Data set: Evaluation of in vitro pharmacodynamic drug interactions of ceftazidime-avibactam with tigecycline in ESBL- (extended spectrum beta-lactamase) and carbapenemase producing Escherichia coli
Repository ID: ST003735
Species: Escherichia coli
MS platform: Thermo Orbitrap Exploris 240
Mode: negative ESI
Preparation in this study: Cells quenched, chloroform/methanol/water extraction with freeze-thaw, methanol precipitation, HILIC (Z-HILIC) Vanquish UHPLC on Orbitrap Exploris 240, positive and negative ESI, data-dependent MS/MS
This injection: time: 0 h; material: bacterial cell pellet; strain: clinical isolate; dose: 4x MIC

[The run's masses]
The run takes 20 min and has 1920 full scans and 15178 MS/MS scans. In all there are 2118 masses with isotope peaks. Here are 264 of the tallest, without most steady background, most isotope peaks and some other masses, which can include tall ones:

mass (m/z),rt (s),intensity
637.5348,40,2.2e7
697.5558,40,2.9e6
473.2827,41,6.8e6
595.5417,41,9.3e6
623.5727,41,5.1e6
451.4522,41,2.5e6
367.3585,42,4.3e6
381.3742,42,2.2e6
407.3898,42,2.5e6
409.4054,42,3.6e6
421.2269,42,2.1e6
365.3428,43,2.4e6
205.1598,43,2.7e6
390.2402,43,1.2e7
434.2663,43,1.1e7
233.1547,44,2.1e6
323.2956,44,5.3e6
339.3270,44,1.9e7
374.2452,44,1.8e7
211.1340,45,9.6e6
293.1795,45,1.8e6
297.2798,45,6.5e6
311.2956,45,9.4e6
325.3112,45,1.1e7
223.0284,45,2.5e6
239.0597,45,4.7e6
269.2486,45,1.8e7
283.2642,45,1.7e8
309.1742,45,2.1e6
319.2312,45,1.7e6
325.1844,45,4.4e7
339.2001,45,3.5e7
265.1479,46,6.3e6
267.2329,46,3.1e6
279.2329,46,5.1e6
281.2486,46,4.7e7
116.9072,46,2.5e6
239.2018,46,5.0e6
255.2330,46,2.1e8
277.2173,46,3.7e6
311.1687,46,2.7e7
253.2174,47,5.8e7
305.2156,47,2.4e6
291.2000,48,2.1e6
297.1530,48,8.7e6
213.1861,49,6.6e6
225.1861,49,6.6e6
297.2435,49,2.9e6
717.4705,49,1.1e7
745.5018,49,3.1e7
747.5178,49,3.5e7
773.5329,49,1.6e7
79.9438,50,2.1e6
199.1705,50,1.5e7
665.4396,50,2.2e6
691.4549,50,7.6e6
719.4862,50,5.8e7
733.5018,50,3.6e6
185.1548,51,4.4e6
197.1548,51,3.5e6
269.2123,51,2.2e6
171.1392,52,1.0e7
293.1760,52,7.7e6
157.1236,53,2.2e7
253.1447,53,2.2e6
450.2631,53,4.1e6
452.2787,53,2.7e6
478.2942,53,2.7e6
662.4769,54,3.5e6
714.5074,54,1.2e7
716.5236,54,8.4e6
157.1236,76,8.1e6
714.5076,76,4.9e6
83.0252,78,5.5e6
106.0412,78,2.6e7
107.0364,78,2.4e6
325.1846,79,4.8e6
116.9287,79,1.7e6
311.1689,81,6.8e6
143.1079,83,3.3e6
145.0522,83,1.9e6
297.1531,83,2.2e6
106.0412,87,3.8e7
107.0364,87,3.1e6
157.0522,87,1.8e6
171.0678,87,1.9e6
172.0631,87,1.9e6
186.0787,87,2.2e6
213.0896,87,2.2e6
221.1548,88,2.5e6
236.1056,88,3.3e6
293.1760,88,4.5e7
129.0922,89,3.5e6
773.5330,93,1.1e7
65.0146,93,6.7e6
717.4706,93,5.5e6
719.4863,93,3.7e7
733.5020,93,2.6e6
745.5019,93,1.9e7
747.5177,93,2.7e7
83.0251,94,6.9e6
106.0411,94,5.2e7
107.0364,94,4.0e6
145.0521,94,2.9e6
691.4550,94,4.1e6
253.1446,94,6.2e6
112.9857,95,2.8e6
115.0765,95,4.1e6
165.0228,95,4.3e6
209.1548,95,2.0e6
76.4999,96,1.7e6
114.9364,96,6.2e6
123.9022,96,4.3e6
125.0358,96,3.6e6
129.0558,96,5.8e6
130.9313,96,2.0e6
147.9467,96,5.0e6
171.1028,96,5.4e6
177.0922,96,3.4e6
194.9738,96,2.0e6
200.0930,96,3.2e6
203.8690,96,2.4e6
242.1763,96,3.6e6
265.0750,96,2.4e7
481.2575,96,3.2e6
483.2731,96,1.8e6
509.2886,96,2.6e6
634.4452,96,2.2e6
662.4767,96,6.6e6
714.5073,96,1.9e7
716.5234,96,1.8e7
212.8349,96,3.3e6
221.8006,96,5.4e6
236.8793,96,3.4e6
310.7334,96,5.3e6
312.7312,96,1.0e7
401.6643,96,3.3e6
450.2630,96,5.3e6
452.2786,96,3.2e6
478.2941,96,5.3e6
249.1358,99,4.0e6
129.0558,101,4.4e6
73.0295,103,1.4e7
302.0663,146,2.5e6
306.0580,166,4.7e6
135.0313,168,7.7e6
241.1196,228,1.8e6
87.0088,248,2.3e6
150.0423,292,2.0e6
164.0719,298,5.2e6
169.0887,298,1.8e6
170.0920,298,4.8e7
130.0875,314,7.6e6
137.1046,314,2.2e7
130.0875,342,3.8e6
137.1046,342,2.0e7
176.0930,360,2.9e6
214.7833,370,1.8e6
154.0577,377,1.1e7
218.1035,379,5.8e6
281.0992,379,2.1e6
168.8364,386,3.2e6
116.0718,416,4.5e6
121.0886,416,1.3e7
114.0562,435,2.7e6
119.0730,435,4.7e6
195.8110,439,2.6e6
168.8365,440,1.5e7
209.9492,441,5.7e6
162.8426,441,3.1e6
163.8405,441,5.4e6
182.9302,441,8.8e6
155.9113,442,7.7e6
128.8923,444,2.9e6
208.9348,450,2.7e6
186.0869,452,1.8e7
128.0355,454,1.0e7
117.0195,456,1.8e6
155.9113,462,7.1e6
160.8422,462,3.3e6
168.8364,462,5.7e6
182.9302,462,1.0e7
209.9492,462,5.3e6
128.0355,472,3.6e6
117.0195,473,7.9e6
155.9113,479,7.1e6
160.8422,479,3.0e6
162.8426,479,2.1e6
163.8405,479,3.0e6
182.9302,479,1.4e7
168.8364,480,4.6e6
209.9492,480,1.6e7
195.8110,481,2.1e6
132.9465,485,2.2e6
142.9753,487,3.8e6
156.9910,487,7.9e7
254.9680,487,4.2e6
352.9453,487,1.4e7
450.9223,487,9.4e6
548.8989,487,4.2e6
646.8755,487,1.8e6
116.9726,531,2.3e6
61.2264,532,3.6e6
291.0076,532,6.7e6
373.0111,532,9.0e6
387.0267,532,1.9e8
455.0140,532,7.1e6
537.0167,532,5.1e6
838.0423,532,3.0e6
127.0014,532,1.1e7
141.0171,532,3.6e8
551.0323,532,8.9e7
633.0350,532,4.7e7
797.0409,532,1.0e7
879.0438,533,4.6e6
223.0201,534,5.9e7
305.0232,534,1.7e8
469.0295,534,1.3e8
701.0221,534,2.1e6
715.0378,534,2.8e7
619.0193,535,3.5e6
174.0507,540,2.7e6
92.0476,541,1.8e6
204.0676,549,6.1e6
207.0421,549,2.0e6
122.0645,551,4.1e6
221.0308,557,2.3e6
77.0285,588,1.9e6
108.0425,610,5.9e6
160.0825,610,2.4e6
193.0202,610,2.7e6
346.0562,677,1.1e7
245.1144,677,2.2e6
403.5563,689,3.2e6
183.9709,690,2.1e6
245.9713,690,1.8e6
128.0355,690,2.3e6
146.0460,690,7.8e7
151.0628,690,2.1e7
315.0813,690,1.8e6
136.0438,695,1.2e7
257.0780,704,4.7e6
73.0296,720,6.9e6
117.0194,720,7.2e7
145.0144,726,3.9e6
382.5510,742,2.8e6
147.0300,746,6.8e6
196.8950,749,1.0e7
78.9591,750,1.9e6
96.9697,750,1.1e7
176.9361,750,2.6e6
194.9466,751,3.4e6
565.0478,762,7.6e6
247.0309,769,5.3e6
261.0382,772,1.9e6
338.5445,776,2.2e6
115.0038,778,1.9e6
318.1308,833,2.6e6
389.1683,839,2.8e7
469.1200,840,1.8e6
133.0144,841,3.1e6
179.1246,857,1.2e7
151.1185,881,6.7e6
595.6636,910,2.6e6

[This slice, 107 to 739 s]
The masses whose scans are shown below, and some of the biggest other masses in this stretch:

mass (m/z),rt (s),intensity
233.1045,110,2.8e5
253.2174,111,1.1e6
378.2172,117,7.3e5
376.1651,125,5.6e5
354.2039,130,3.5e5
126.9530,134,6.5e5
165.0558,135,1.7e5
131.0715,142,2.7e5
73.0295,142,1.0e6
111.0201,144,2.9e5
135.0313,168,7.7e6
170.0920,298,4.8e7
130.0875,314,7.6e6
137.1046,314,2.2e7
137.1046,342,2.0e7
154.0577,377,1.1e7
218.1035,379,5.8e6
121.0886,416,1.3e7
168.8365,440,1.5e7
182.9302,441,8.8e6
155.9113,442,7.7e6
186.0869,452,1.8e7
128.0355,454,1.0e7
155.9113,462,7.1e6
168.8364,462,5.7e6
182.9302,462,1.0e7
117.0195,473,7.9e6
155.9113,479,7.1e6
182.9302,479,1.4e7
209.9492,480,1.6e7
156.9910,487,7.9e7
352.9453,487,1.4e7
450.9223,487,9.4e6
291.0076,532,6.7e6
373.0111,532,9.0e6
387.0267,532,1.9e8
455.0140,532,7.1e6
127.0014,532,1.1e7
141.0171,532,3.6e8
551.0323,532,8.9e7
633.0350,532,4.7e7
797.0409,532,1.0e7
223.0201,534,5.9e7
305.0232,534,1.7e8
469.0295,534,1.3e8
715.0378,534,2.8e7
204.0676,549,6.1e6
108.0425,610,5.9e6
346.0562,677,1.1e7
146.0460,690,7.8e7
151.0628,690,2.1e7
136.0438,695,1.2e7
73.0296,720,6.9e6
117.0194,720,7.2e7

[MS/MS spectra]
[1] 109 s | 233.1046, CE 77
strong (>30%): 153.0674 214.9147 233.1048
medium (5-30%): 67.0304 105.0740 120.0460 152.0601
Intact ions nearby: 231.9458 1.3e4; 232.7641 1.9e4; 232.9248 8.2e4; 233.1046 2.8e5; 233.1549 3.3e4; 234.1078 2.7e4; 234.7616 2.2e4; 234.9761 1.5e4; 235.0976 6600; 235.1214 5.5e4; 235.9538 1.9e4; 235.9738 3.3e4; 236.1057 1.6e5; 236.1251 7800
The ion is C11H13N4O2-. Likely class: Carboxylic acids and derivatives.
Peak assignments:
233.1048 C11H13N4O2- (precursor)
153.0674 C7H9N2O2-
152.0601 C7H8N2O2-•
120.0460 C7H6NO-
67.0304 C3H3N2-

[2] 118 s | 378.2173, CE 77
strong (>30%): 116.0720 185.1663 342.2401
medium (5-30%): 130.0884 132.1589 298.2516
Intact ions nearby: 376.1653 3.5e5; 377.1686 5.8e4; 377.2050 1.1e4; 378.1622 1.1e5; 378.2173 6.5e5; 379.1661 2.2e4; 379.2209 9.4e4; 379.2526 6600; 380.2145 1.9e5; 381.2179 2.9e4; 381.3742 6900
C17H33ClN3O4-; most likely C17H33N3O4 as [M+Cl]-. No structure assigned.
Peak assignments:
342.2401 C17H32N3O4-
185.1663 C10H21N2O-
130.0884 C6H12NO2-
116.0720 C5H10NO2-

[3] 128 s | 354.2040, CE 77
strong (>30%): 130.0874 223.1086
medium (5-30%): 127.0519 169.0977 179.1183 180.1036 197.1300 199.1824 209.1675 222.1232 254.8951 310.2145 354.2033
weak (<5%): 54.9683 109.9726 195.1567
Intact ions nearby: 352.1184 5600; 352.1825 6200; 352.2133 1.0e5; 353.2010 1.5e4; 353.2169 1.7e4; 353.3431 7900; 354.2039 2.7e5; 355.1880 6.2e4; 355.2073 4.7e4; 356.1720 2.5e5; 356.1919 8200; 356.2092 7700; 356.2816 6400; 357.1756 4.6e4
The ion is C17H28N3O5-.
Peak assignments:
354.2033 C17H28N3O5- (precursor)
310.2145 C16H28N3O3-
223.1086 C11H15N2O3-
199.1824 C11H23N2O-
197.1300 C10H17N2O2-
180.1036 C10H14NO2-
179.1183 C10H15N2O-
169.0977 C8H13N2O2-
130.0874 C6H12NO2-
127.0519 C5H7N2O2-

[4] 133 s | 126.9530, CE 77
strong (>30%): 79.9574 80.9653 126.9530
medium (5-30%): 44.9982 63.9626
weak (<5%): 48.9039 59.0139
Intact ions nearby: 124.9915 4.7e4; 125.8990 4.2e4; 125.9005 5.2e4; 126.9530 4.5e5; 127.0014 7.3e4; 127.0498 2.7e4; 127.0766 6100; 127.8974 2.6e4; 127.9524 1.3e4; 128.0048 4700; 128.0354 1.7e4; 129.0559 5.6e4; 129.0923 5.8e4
CH3O3S2-; most likely CH4O3S2 as [M-H]-. No structure assigned.
Ranked candidates for CH4O3S2 [M-H]-:
sulfanylmethanesulfonic acid, O=S(=O)(O)CS, p=38%
sulfosulfanylmethane, CSS(=O)(=O)O, p=37%
other, p=25%
Peak assignments:
126.9530 CH3O3S2- (precursor)
80.9653 HO3S-
44.9982 CHO2-

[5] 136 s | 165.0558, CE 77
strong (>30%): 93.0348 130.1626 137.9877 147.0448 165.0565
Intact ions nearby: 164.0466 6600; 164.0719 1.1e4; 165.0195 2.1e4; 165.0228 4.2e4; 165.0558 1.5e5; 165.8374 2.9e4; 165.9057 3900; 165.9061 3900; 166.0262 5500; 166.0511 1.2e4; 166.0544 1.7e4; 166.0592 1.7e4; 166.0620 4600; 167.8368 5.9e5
The ion is C9H9O3-.
Peak assignments:
165.0565 C9H9O3- (precursor)
147.0448 C9H7O2-
93.0348 C6H5O-

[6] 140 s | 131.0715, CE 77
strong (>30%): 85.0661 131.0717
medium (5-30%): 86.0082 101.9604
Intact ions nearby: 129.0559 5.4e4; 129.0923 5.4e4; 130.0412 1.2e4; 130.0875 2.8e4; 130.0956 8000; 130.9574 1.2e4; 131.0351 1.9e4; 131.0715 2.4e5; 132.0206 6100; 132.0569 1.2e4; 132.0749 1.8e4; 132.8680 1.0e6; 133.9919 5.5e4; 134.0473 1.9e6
The ion is C6H11O3-.
Peak assignments:
131.0717 C6H11O3- (precursor)
85.0661 C5H9O-

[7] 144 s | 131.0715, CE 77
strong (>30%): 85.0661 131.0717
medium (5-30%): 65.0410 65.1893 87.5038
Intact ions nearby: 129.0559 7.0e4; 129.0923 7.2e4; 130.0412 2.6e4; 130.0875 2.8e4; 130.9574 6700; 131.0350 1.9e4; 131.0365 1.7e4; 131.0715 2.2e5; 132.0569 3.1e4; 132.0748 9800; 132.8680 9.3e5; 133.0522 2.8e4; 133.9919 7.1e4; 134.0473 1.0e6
The ion is C6H11O3-. This scan alone may not settle the call.
Peak assignments:
131.0717 C6H11O3- (precursor)
85.0661 C5H9O-

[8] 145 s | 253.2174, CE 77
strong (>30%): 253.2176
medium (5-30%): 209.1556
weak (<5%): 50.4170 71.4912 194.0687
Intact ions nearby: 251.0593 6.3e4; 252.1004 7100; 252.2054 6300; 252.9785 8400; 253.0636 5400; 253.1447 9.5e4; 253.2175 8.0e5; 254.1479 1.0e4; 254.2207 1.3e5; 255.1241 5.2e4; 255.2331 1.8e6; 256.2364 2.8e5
The ion is C16H29O2-. This scan alone may not settle the call.

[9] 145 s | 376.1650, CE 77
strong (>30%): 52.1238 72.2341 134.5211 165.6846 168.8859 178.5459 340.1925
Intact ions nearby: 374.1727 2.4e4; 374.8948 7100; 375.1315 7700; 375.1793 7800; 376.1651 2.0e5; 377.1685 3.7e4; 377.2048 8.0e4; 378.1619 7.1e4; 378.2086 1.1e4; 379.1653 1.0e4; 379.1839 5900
The ion is C16H27ClN3O5-. This ion alone may not settle the call. Some main peaks are unassigned, so the spectrum may be mixed.

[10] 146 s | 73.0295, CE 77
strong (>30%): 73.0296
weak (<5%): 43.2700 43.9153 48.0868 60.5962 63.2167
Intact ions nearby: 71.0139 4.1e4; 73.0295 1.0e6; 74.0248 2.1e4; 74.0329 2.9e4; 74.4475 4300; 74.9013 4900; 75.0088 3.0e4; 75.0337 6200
Tentative composition C3H5O2-. This scan alone may not settle the call.

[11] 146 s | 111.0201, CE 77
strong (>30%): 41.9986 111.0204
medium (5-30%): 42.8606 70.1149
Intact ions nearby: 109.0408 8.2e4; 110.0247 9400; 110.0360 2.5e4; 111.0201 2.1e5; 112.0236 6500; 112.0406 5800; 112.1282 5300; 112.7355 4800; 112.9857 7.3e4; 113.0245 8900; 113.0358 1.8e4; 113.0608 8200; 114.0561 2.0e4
The ion is C4H3N2O2-. This scan alone may not settle the call.
Peak assignments:
111.0204 C4H3N2O2- (precursor)
41.9986 CNO-

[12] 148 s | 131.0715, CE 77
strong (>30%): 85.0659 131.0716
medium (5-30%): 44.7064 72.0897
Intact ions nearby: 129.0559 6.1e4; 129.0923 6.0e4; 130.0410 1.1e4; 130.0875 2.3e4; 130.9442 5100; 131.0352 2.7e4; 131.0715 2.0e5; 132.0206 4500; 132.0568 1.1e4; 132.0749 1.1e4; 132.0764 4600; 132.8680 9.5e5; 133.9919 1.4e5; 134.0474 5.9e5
The ion is C6H11O3-. This scan alone may not settle the call.
Peak assignments:
131.0716 C6H11O3- (precursor)
85.0659 C5H9O-

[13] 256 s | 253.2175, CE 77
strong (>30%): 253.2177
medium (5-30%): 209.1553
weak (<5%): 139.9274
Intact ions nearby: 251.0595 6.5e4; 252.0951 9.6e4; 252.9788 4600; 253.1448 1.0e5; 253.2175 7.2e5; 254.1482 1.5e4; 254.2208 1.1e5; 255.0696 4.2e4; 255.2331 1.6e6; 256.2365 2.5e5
C16H29O2-; most likely C16H30O2 as [M-H]-. No structure assigned. This scan alone may not settle the call.
Peak assignments:
253.2177 C16H29O2- (precursor)
209.1553 C13H21O2-

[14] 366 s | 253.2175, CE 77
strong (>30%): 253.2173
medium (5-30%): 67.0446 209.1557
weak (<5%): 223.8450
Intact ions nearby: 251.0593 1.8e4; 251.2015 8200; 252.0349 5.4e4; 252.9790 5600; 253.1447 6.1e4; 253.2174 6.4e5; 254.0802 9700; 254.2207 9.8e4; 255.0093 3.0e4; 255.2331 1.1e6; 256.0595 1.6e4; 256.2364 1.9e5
C16H29O2-; most likely C16H30O2 as [M-H]-. No structure assigned.

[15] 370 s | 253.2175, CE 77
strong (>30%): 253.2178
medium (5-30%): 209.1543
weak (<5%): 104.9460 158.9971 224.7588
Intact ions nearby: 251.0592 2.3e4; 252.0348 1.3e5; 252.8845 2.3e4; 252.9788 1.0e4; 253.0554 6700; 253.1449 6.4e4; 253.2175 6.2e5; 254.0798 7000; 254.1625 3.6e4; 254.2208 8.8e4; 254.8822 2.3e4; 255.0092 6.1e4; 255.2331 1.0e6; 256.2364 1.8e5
C16H29O2-; most likely C16H30O2 as [M-H]-. No structure assigned.

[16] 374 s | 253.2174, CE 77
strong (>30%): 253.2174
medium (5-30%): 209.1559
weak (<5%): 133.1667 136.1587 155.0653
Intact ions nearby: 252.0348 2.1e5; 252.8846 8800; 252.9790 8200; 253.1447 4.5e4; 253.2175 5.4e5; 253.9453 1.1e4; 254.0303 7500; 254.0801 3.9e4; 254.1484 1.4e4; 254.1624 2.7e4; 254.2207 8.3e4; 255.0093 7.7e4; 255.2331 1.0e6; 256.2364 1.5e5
C16H29O2-; most likely C16H30O2 as [M-H]-. No structure assigned.

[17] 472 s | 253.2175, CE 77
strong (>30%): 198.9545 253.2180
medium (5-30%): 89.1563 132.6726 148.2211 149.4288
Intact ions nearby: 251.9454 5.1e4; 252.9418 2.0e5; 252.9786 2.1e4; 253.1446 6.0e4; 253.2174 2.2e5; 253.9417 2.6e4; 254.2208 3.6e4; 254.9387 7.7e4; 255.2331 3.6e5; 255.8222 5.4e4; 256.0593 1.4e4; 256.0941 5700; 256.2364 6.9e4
The ion is C16H29O2-. This scan alone may not settle the call. The spectrum may be mixed.

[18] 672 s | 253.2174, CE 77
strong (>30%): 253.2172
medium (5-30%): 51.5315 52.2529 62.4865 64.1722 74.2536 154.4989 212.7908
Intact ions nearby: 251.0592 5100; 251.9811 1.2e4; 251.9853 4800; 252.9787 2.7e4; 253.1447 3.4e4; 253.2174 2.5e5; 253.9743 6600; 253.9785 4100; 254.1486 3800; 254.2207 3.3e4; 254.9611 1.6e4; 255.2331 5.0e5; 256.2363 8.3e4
The ion is C16H29O2-. This scan alone may not settle the call.

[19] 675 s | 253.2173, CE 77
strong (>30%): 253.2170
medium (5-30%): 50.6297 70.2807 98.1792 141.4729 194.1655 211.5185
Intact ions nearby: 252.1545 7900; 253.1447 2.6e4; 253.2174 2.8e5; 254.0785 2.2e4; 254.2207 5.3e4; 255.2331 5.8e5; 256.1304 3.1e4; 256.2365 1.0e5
The ion is C16H29O2-. This scan alone may not settle the call.

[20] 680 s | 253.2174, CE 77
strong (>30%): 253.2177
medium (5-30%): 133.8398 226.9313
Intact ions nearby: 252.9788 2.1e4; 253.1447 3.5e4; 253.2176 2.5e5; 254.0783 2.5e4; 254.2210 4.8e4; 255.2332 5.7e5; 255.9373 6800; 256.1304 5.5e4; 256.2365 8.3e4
The ion is C16H29O2-. This scan alone may not settle the call.

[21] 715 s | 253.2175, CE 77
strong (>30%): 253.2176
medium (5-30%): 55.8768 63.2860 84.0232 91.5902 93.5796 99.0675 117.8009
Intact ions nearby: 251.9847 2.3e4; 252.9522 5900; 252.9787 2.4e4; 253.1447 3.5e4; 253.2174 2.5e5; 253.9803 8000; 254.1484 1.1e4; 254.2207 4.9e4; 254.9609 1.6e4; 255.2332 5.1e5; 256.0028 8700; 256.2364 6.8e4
The ion is C16H29O2-. This scan alone may not settle the call.

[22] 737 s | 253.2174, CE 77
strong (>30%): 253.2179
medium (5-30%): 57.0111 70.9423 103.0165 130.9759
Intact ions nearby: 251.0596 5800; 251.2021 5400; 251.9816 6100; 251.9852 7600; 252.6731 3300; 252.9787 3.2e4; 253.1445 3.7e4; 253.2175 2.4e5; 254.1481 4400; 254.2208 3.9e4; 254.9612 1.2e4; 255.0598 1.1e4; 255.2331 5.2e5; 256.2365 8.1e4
The ion is C16H29O2-.

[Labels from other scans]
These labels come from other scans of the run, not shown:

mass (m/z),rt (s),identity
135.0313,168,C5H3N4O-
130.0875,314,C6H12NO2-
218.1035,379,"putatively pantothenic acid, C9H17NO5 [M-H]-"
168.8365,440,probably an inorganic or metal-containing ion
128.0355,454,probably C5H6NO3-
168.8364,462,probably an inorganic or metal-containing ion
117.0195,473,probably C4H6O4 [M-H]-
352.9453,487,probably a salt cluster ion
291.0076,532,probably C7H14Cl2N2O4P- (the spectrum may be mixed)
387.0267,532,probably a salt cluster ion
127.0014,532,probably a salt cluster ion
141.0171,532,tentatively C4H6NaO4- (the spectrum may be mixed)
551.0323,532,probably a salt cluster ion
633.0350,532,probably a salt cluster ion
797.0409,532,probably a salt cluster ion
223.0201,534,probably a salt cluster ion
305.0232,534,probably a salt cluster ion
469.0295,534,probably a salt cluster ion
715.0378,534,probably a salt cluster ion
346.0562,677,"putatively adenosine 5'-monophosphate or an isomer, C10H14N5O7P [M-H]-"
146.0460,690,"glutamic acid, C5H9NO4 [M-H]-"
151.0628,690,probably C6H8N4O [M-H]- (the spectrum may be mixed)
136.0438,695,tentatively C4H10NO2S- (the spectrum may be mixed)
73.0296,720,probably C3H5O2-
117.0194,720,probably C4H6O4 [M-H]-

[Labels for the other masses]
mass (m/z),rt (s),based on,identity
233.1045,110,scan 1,C11H13N4O2-
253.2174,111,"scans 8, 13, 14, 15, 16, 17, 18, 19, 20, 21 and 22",probably C16H30O2 [M-H]-
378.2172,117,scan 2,probably C17H33N3O4 [M+Cl]-
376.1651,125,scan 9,probably C16H27ClN3O5- (the spectrum may be mixed)
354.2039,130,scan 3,C17H28N3O5-
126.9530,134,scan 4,probably CH4O3S2 [M-H]-
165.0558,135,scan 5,C9H9O3-
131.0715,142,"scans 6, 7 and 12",C6H11O3-
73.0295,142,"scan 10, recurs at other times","tentatively C3H5O2- (perhaps background, or a peak's tail)"
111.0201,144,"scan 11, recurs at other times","probably C4H3N2O2- (perhaps background, or a peak's tail)"
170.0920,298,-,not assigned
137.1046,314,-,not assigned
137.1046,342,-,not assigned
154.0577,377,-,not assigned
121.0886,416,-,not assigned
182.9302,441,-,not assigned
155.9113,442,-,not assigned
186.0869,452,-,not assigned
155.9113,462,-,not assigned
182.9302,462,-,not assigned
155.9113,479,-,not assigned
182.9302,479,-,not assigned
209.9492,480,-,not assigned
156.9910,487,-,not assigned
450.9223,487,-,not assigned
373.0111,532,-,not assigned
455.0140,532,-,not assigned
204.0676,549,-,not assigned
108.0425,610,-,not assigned